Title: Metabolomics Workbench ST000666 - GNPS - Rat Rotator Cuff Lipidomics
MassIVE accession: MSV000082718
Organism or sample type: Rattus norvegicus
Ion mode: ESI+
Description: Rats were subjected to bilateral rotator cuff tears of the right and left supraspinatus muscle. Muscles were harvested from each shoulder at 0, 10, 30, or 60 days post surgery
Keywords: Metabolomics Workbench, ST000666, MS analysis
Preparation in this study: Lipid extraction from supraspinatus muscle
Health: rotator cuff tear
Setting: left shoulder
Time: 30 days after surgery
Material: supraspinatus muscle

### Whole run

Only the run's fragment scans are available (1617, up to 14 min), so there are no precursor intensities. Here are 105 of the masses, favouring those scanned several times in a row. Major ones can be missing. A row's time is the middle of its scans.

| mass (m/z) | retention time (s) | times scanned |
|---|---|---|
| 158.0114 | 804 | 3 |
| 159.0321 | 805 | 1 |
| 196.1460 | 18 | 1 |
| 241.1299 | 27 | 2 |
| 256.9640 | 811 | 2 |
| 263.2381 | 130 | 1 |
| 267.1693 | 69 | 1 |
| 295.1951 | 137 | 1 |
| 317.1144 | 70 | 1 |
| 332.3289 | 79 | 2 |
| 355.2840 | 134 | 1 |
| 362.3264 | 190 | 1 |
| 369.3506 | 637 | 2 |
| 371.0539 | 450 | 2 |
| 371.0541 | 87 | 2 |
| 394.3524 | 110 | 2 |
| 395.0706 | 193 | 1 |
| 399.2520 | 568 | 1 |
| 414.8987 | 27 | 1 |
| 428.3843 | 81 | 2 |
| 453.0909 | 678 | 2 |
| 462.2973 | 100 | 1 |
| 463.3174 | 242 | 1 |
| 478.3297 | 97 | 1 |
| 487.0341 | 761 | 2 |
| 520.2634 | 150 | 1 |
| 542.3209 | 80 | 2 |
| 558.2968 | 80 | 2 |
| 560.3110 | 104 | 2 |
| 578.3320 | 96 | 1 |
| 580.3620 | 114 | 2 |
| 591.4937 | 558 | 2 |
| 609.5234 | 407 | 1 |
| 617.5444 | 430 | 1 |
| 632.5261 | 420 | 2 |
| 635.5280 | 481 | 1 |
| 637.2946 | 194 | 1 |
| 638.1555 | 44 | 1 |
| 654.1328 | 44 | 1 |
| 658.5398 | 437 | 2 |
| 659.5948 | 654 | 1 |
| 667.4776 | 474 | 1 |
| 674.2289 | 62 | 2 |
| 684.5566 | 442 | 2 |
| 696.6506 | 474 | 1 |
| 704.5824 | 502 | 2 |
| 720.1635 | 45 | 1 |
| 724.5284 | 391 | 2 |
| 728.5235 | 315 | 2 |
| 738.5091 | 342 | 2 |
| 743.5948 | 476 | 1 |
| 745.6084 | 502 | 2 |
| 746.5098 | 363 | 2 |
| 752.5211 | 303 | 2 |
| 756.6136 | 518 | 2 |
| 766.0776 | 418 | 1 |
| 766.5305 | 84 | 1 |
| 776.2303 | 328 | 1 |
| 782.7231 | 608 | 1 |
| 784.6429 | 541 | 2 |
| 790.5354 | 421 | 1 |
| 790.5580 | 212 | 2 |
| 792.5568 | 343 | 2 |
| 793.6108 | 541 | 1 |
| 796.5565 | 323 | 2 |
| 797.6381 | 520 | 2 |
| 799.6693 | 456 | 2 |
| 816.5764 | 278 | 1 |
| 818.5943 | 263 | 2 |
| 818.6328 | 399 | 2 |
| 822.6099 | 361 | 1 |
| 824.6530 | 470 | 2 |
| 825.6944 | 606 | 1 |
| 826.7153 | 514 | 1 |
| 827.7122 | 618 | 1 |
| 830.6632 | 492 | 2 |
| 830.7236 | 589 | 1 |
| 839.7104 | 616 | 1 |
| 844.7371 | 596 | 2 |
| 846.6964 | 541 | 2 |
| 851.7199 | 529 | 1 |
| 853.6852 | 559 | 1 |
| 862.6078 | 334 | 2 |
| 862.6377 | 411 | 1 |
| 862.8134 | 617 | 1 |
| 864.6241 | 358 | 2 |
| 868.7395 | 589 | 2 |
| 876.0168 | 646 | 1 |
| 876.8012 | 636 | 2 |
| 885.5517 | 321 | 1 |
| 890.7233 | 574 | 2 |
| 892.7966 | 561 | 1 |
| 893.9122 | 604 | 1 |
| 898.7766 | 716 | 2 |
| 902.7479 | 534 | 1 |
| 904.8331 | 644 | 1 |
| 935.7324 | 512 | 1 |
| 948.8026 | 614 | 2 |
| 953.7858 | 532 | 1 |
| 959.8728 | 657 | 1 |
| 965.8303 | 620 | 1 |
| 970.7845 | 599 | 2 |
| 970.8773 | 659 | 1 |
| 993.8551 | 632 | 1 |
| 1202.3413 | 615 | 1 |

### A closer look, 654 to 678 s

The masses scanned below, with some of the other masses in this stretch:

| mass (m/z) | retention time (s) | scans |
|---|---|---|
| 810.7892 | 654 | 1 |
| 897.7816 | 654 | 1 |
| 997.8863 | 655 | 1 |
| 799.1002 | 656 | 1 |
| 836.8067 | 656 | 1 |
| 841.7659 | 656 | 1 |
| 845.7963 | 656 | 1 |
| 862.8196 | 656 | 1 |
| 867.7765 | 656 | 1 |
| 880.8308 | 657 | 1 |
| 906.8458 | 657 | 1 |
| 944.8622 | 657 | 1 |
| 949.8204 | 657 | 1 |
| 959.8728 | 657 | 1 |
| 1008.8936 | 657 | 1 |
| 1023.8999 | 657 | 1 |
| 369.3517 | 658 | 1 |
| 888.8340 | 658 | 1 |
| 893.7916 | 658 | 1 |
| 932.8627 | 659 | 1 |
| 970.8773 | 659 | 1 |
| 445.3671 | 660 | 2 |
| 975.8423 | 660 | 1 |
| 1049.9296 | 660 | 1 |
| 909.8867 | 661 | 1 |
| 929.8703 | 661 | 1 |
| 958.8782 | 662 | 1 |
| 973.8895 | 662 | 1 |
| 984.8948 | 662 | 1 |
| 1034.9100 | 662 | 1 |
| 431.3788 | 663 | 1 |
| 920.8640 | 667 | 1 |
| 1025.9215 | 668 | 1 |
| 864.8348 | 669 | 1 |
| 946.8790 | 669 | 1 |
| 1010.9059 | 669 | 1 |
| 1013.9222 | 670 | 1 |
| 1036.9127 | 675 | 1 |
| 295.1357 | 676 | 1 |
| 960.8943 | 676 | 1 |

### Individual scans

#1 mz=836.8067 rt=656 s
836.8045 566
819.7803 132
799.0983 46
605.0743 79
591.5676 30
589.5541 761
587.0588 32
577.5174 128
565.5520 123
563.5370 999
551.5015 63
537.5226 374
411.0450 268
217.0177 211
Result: Ion formula probably C53H106NO5+.
Peak assignments: m/z 537.5226 C35H69O3+; m/z 551.5015 C35H67O4+; m/z 563.5370 C37H71O3+; m/z 819.7803 C53H103O5+; m/z 836.8045 C53H106NO5+ precursor

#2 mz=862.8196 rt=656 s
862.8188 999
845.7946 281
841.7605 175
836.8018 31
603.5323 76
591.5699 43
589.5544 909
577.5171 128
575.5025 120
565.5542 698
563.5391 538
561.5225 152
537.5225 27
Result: [M+NH4]+ of C55H104O5. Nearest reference: TG O-52:2; the fit is partial.
Peak assignments: m/z 561.5225 C37H69O3+; m/z 563.5391 C37H71O3+; m/z 565.5542 C37H73O3+; m/z 577.5171 C37H69O4+; m/z 589.5544 C39H73O3+; m/z 845.7946 C55H105O5+; m/z 862.8188 C55H108NO5+ precursor

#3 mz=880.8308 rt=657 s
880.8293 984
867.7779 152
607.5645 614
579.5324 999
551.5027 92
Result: Level 3: TG 52:0 | C55H106O6 | [M+NH4]+. Only the total of carbons and double bonds is known.
Peak assignments: m/z 551.5027 C35H67O4+; m/z 579.5324 C37H71O4+; m/z 607.5645 C39H75O4+; m/z 880.8293 C55H110NO6+ precursor

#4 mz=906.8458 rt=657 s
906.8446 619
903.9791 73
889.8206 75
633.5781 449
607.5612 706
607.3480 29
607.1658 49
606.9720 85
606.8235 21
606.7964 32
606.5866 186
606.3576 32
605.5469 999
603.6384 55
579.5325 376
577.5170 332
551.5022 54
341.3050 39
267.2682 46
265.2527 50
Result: Ion formula probably C57H110NO6+. What was isolated is the M+2 isotope of that ion.

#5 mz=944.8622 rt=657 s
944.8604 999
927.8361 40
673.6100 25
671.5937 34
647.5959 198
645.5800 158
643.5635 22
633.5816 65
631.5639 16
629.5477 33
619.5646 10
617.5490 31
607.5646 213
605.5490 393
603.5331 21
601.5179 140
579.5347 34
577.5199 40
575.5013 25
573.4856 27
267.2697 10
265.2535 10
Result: triacylglycerol; TG 57:3; C60H110O6; [M+NH4]+. Only the total of carbons and double bonds is known.
Peak assignments: m/z 573.4856 C37H65O4+; m/z 575.5013 C37H67O4+; m/z 577.5199 C37H69O4+; m/z 579.5347 C37H71O4+; m/z 601.5179 C39H69O4+; m/z 603.5331 C39H71O4+; m/z 605.5490 C39H73O4+; m/z 607.5646 C39H75O4+; m/z 617.5490 C40H73O4+; m/z 629.5477 C41H73O4+; m/z 633.5816 C41H77O4+; m/z 643.5635 C42H75O4+; m/z 645.5800 C42H77O4+; m/z 647.5959 C42H79O4+; m/z 671.5937 C44H79O4+; m/z 673.6100 C44H81O4+; m/z 927.8361 C60H111O6+; m/z 944.8604 C60H114NO6+ precursor

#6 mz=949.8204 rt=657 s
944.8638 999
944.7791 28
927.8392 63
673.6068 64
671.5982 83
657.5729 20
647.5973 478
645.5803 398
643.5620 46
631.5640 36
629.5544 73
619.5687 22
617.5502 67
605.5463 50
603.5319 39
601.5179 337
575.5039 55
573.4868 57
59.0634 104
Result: Elutes with scan 5, and the two masses fit one molecule, C60H110O6, as [M+NH4]+ there and [M+Na]+ here. That would make the ion C60H110NaO6+.
Peak assignments: m/z 605.5463 C37H74NaO4+; m/z 629.5544 C41H73O4+; m/z 643.5620 C40H76NaO4+; m/z 673.6068 C42H82NaO4+

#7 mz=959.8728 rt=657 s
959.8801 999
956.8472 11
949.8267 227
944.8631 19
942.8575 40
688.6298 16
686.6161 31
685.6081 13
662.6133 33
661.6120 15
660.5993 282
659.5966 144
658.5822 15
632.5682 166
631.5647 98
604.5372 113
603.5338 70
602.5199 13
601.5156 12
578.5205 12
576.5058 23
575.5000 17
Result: Ion formula probably C60H115N2O6+. This ion alone may not settle the call. Confidence 0.85.
Peak assignments: m/z 575.5000 C32H67N2O6+; m/z 685.6081 C40H81N2O6+; m/z 959.8801 C60H115N2O6+ precursor

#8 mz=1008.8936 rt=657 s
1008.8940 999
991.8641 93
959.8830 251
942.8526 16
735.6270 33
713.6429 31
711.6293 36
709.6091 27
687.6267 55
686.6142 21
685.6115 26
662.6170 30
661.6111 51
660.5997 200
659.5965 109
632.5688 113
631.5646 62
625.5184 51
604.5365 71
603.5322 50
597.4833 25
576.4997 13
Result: [M+NH4]+ of TG 62:6, C65H114O6 (rule-based lipid annotation).
Peak assignments: m/z 576.4997 C36H66NO4+; m/z 603.5322 C39H71O4+; m/z 625.5184 C41H69O4+; m/z 631.5646 C41H75O4+; m/z 659.5965 C43H79O4+; m/z 661.6111 C43H81O4+; m/z 685.6115 C45H81O4+; m/z 687.6267 C45H83O4+; m/z 709.6091 C47H81O4+; m/z 711.6293 C47H83O4+; m/z 713.6429 C47H85O4+; m/z 735.6270 C49H83O4+; m/z 942.8526 C60H112NO6+; m/z 991.8641 C65H115O6+; m/z 1008.8940 C65H118NO6+ precursor

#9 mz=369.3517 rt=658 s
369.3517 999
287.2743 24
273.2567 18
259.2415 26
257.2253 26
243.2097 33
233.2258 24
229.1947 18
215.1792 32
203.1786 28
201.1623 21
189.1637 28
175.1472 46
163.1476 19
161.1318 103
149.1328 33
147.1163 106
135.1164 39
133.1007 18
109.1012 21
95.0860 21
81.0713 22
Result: Composition C27H45+; not identified further. Confidence 1.00. Class: Steroids and steroid derivatives.
Peak assignments: m/z 95.0860 C7H11+; m/z 109.1012 C8H13+; m/z 133.1007 C10H13+; m/z 135.1164 C10H15+; m/z 147.1163 C11H15+; m/z 149.1328 C11H17+; m/z 161.1318 C12H17+; m/z 163.1476 C12H19+; m/z 175.1472 C13H19+; m/z 189.1637 C14H21+; m/z 203.1786 C15H23+; m/z 215.1792 C16H23+; m/z 229.1947 C17H25+; m/z 233.2258 C17H29+; m/z 243.2097 C18H27+; m/z 257.2253 C19H29+; m/z 259.2415 C19H31+; m/z 273.2567 C20H33+; m/z 287.2743 C21H35+; m/z 369.3517 C27H45+ precursor

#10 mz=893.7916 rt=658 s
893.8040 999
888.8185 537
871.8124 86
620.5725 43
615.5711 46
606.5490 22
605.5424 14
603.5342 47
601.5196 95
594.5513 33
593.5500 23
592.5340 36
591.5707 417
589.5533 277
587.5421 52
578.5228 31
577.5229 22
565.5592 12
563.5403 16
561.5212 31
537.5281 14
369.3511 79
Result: Ion formula probably C57H106NaO5+. Confidence 0.60.
Peak assignments: m/z 587.5421 C39H71O3+; m/z 893.8040 C57H106NaO5+ precursor

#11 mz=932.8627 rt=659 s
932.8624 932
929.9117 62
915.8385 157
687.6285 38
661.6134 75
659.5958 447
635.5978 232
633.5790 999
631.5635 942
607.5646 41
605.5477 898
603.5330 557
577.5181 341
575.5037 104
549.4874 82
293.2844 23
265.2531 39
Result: Lipid: TG 56:2 (C59H110O6, [M+NH4]+). Only the total of carbons and double bonds is known.
Peak assignments: m/z 549.4874 C35H65O4+; m/z 575.5037 C37H67O4+; m/z 577.5181 C37H69O4+; m/z 603.5330 C39H71O4+; m/z 605.5477 C39H73O4+; m/z 607.5646 C39H75O4+; m/z 631.5635 C41H75O4+; m/z 633.5790 C41H77O4+; m/z 635.5978 C41H79O4+; m/z 659.5958 C43H79O4+; m/z 661.6134 C43H81O4+; m/z 915.8385 C59H111O6+; m/z 932.8624 C59H114NO6+ precursor

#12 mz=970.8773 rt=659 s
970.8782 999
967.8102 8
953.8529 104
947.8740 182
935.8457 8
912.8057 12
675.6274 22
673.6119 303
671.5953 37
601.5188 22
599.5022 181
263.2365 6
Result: triacylglycerol; TG 59:4; C62H112O6; [M+NH4]+.
Peak assignments: m/z 599.5022 C39H67O4+; m/z 601.5188 C39H69O4+; m/z 671.5953 C44H79O4+; m/z 673.6119 C44H81O4+; m/z 675.6274 C44H83O4+; m/z 953.8529 C62H113O6+; m/z 970.8782 C62H116NO6+ precursor

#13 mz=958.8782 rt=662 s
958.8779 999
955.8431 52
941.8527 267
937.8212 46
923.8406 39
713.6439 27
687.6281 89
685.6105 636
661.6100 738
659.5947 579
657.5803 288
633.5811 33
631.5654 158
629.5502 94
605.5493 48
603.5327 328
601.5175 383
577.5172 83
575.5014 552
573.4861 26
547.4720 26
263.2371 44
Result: [M+NH4]+ of TG 58:3, C61H112O6 (rule-based lipid annotation).
Peak assignments: m/z 263.2371 C18H31O+; m/z 575.5014 C37H67O4+; m/z 577.5172 C37H69O4+; m/z 601.5175 C39H69O4+; m/z 603.5327 C39H71O4+; m/z 605.5493 C39H73O4+; m/z 629.5502 C41H73O4+; m/z 631.5654 C41H75O4+; m/z 633.5811 C41H77O4+; m/z 657.5803 C43H77O4+; m/z 659.5947 C43H79O4+; m/z 661.6100 C43H81O4+; m/z 685.6105 C45H81O4+; m/z 687.6281 C45H83O4+; m/z 923.8406 C61H111O5+; m/z 941.8527 C61H113O6+; m/z 958.8779 C61H116NO6+ precursor

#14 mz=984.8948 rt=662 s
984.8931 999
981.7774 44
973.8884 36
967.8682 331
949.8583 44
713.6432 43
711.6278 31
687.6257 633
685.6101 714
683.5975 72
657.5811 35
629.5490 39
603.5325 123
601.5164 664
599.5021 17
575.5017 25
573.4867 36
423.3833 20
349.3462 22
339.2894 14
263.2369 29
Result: triacylglycerol; TG 60:4; C63H114O6; [M+NH4]+.
Peak assignments: m/z 263.2369 C18H31O+; m/z 573.4867 C37H65O4+; m/z 601.5164 C39H69O4+; m/z 603.5325 C39H71O4+; m/z 629.5490 C41H73O4+; m/z 657.5811 C43H77O4+; m/z 683.5975 C45H79O4+; m/z 685.6101 C45H81O4+; m/z 687.6257 C45H83O4+; m/z 711.6278 C47H83O4+; m/z 713.6432 C47H85O4+; m/z 949.8583 C63H113O5+; m/z 967.8682 C63H115O6+; m/z 984.8931 C63H118NO6+ precursor

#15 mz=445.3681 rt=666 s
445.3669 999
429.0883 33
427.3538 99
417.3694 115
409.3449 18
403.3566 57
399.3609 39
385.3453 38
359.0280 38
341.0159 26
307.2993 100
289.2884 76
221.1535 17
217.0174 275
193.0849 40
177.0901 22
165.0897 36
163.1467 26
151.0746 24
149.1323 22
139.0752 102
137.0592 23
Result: Ion formula probably C29H49O3+.

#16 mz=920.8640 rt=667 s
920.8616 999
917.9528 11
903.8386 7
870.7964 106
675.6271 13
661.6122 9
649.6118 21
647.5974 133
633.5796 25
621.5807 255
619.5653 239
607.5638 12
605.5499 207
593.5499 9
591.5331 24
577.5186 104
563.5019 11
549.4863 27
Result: triacylglycerol; TG 55:1; C58H110O6; [M+NH4]+.
Peak assignments: m/z 549.4863 C35H65O4+; m/z 563.5019 C36H67O4+; m/z 577.5186 C37H69O4+; m/z 591.5331 C38H71O4+; m/z 605.5499 C39H73O4+; m/z 607.5638 C39H75O4+; m/z 619.5653 C40H75O4+; m/z 621.5807 C40H77O4+; m/z 633.5796 C41H77O4+; m/z 647.5974 C42H79O4+; m/z 649.6118 C42H81O4+; m/z 675.6271 C44H83O4+; m/z 920.8616 C58H114NO6+ precursor

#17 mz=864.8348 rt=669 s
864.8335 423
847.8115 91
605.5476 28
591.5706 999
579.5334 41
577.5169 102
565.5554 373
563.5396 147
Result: Ion formula probably C55H110NO5+.
Peak assignments: m/z 563.5396 C37H71O3+; m/z 565.5554 C37H73O3+; m/z 579.5334 C37H71O4+; m/z 591.5706 C39H75O3+; m/z 847.8115 C55H107O5+; m/z 864.8335 C55H110NO5+ precursor

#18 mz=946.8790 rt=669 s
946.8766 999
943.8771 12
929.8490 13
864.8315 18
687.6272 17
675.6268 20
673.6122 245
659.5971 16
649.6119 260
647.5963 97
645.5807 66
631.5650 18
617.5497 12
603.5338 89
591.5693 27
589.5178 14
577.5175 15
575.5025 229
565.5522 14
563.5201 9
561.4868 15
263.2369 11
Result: [M+NH4]+ of TG 57:2, C60H112O6 (rule-based lipid annotation). Sum composition; the individual chains are not resolved.
Peak assignments: m/z 263.2369 C18H31O+; m/z 561.4868 C36H65O4+; m/z 575.5025 C37H67O4+; m/z 577.5175 C37H69O4+; m/z 589.5178 C38H69O4+; m/z 591.5693 C39H75O3+; m/z 603.5338 C39H71O4+; m/z 617.5497 C40H73O4+; m/z 631.5650 C41H75O4+; m/z 645.5807 C42H77O4+; m/z 647.5963 C42H79O4+; m/z 649.6119 C42H81O4+; m/z 659.5971 C43H79O4+; m/z 673.6122 C44H81O4+; m/z 675.6268 C44H83O4+; m/z 687.6272 C45H83O4+; m/z 929.8490 C60H113O6+; m/z 946.8766 C60H116NO6+ precursor

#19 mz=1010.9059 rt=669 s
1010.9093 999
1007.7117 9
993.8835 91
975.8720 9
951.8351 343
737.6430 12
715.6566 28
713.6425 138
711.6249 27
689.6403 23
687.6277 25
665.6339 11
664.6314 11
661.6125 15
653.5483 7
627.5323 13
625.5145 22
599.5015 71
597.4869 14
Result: [M+NH4]+ of TG 62:5, C65H116O6 (rule-based lipid annotation).
Peak assignments: m/z 597.4869 C39H65O4+; m/z 599.5015 C39H67O4+; m/z 661.6125 C43H81O4+; m/z 687.6277 C45H83O4+; m/z 711.6249 C47H83O4+; m/z 713.6425 C47H85O4+; m/z 715.6566 C47H87O4+; m/z 951.8351 C62H111O6+; m/z 993.8835 C65H117O6+; m/z 1010.9093 C65H120NO6+ precursor

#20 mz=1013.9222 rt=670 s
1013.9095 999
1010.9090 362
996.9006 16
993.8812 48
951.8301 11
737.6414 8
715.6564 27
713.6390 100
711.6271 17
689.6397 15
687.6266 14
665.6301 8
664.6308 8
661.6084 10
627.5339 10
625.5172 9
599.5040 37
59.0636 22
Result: Ion formula probably C64H121N2O6+. This ion alone may not settle the call.

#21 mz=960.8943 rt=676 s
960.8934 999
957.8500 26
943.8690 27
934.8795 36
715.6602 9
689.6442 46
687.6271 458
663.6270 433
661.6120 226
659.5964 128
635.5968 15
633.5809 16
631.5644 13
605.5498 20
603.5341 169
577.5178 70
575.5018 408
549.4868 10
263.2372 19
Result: [M+NH4]+ of TG 58:2, C61H114O6 (rule-based lipid annotation).
Peak assignments: m/z 263.2372 C18H31O+; m/z 575.5018 C37H67O4+; m/z 577.5178 C37H69O4+; m/z 603.5341 C39H71O4+; m/z 605.5498 C39H73O4+; m/z 659.5964 C43H79O4+; m/z 661.6120 C43H81O4+; m/z 663.6270 C43H83O4+; m/z 687.6271 C45H83O4+; m/z 689.6442 C45H85O4+; m/z 934.8795 C59H116NO6+; m/z 943.8690 C61H115O6+; m/z 960.8934 C61H118NO6+ precursor

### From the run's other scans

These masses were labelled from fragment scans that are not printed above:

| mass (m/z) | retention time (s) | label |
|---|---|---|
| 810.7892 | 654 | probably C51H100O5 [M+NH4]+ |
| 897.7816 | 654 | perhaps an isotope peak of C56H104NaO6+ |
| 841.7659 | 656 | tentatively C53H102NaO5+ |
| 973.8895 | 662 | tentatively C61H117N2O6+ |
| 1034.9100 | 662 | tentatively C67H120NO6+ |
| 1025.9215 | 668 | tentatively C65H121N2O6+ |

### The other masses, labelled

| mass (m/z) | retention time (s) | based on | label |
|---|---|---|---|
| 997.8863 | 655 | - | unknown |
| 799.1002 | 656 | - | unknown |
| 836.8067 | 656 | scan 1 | tentatively C53H106NO5+ |
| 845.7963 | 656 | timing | probably [M+H]+ of the molecule that gives 862.8196 (tentatively TG O-52:2 or an isomer) |
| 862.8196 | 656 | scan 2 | tentatively TG O-52:2 or an isomer, C55H104O5 [M+NH4]+ |
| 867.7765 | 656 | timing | probably [M+Na]+ of the molecule that gives 862.8196 (tentatively TG O-52:2 or an isomer) |
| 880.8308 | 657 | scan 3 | TG 52:0, C55H106O6 [M+NH4]+ |
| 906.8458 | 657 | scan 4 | perhaps an isotope peak of C57H110NO6+ |
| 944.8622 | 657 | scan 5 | TG 57:3, C60H110O6 [M+NH4]+ |
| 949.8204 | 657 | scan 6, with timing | probably [M+Na]+ of the molecule that gives 944.8622 (TG 57:3) |
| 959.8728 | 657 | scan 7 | tentatively C60H115N2O6+ |
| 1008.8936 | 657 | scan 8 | TG 62:6, C65H114O6 [M+NH4]+ |
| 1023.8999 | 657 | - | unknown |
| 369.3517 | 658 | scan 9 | C27H45+ |
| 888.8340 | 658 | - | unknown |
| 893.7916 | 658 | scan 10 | tentatively C57H106NaO5+ |
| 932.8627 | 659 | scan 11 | TG 56:2, C59H110O6 [M+NH4]+ |
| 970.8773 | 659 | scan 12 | TG 59:4, C62H112O6 [M+NH4]+ |
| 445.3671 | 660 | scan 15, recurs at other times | tentatively C29H49O3+ (perhaps background, or a peak's tail) |
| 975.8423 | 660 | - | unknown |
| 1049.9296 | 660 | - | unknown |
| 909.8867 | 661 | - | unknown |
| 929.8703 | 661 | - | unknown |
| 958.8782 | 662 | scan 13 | TG 58:3, C61H112O6 [M+NH4]+ |
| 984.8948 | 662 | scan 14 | TG 60:4, C63H114O6 [M+NH4]+ |
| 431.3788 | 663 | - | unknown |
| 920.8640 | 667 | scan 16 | TG 55:1, C58H110O6 [M+NH4]+ |
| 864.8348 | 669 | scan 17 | tentatively C55H110NO5+ |
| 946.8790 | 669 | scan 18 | TG 57:2, C60H112O6 [M+NH4]+ |
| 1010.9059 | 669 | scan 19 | TG 62:5, C65H116O6 [M+NH4]+ |
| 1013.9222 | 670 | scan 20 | tentatively C64H121N2O6+ |
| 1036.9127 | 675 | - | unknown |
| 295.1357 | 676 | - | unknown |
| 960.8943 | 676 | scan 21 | TG 58:2, C61H114O6 [M+NH4]+ |

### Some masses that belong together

- At 656 s, 3 masses probably come from one molecule, tentatively TG O-52:2 or an isomer (C55H104O5): 862.8196 [M+NH4]+, 845.7963 [M+H]+ and 867.7765 [M+Na]+.
- At 657 s, 2 masses probably come from one molecule, TG 57:3 (C60H110O6): 944.8622 [M+NH4]+ and 949.8204 [M+Na]+.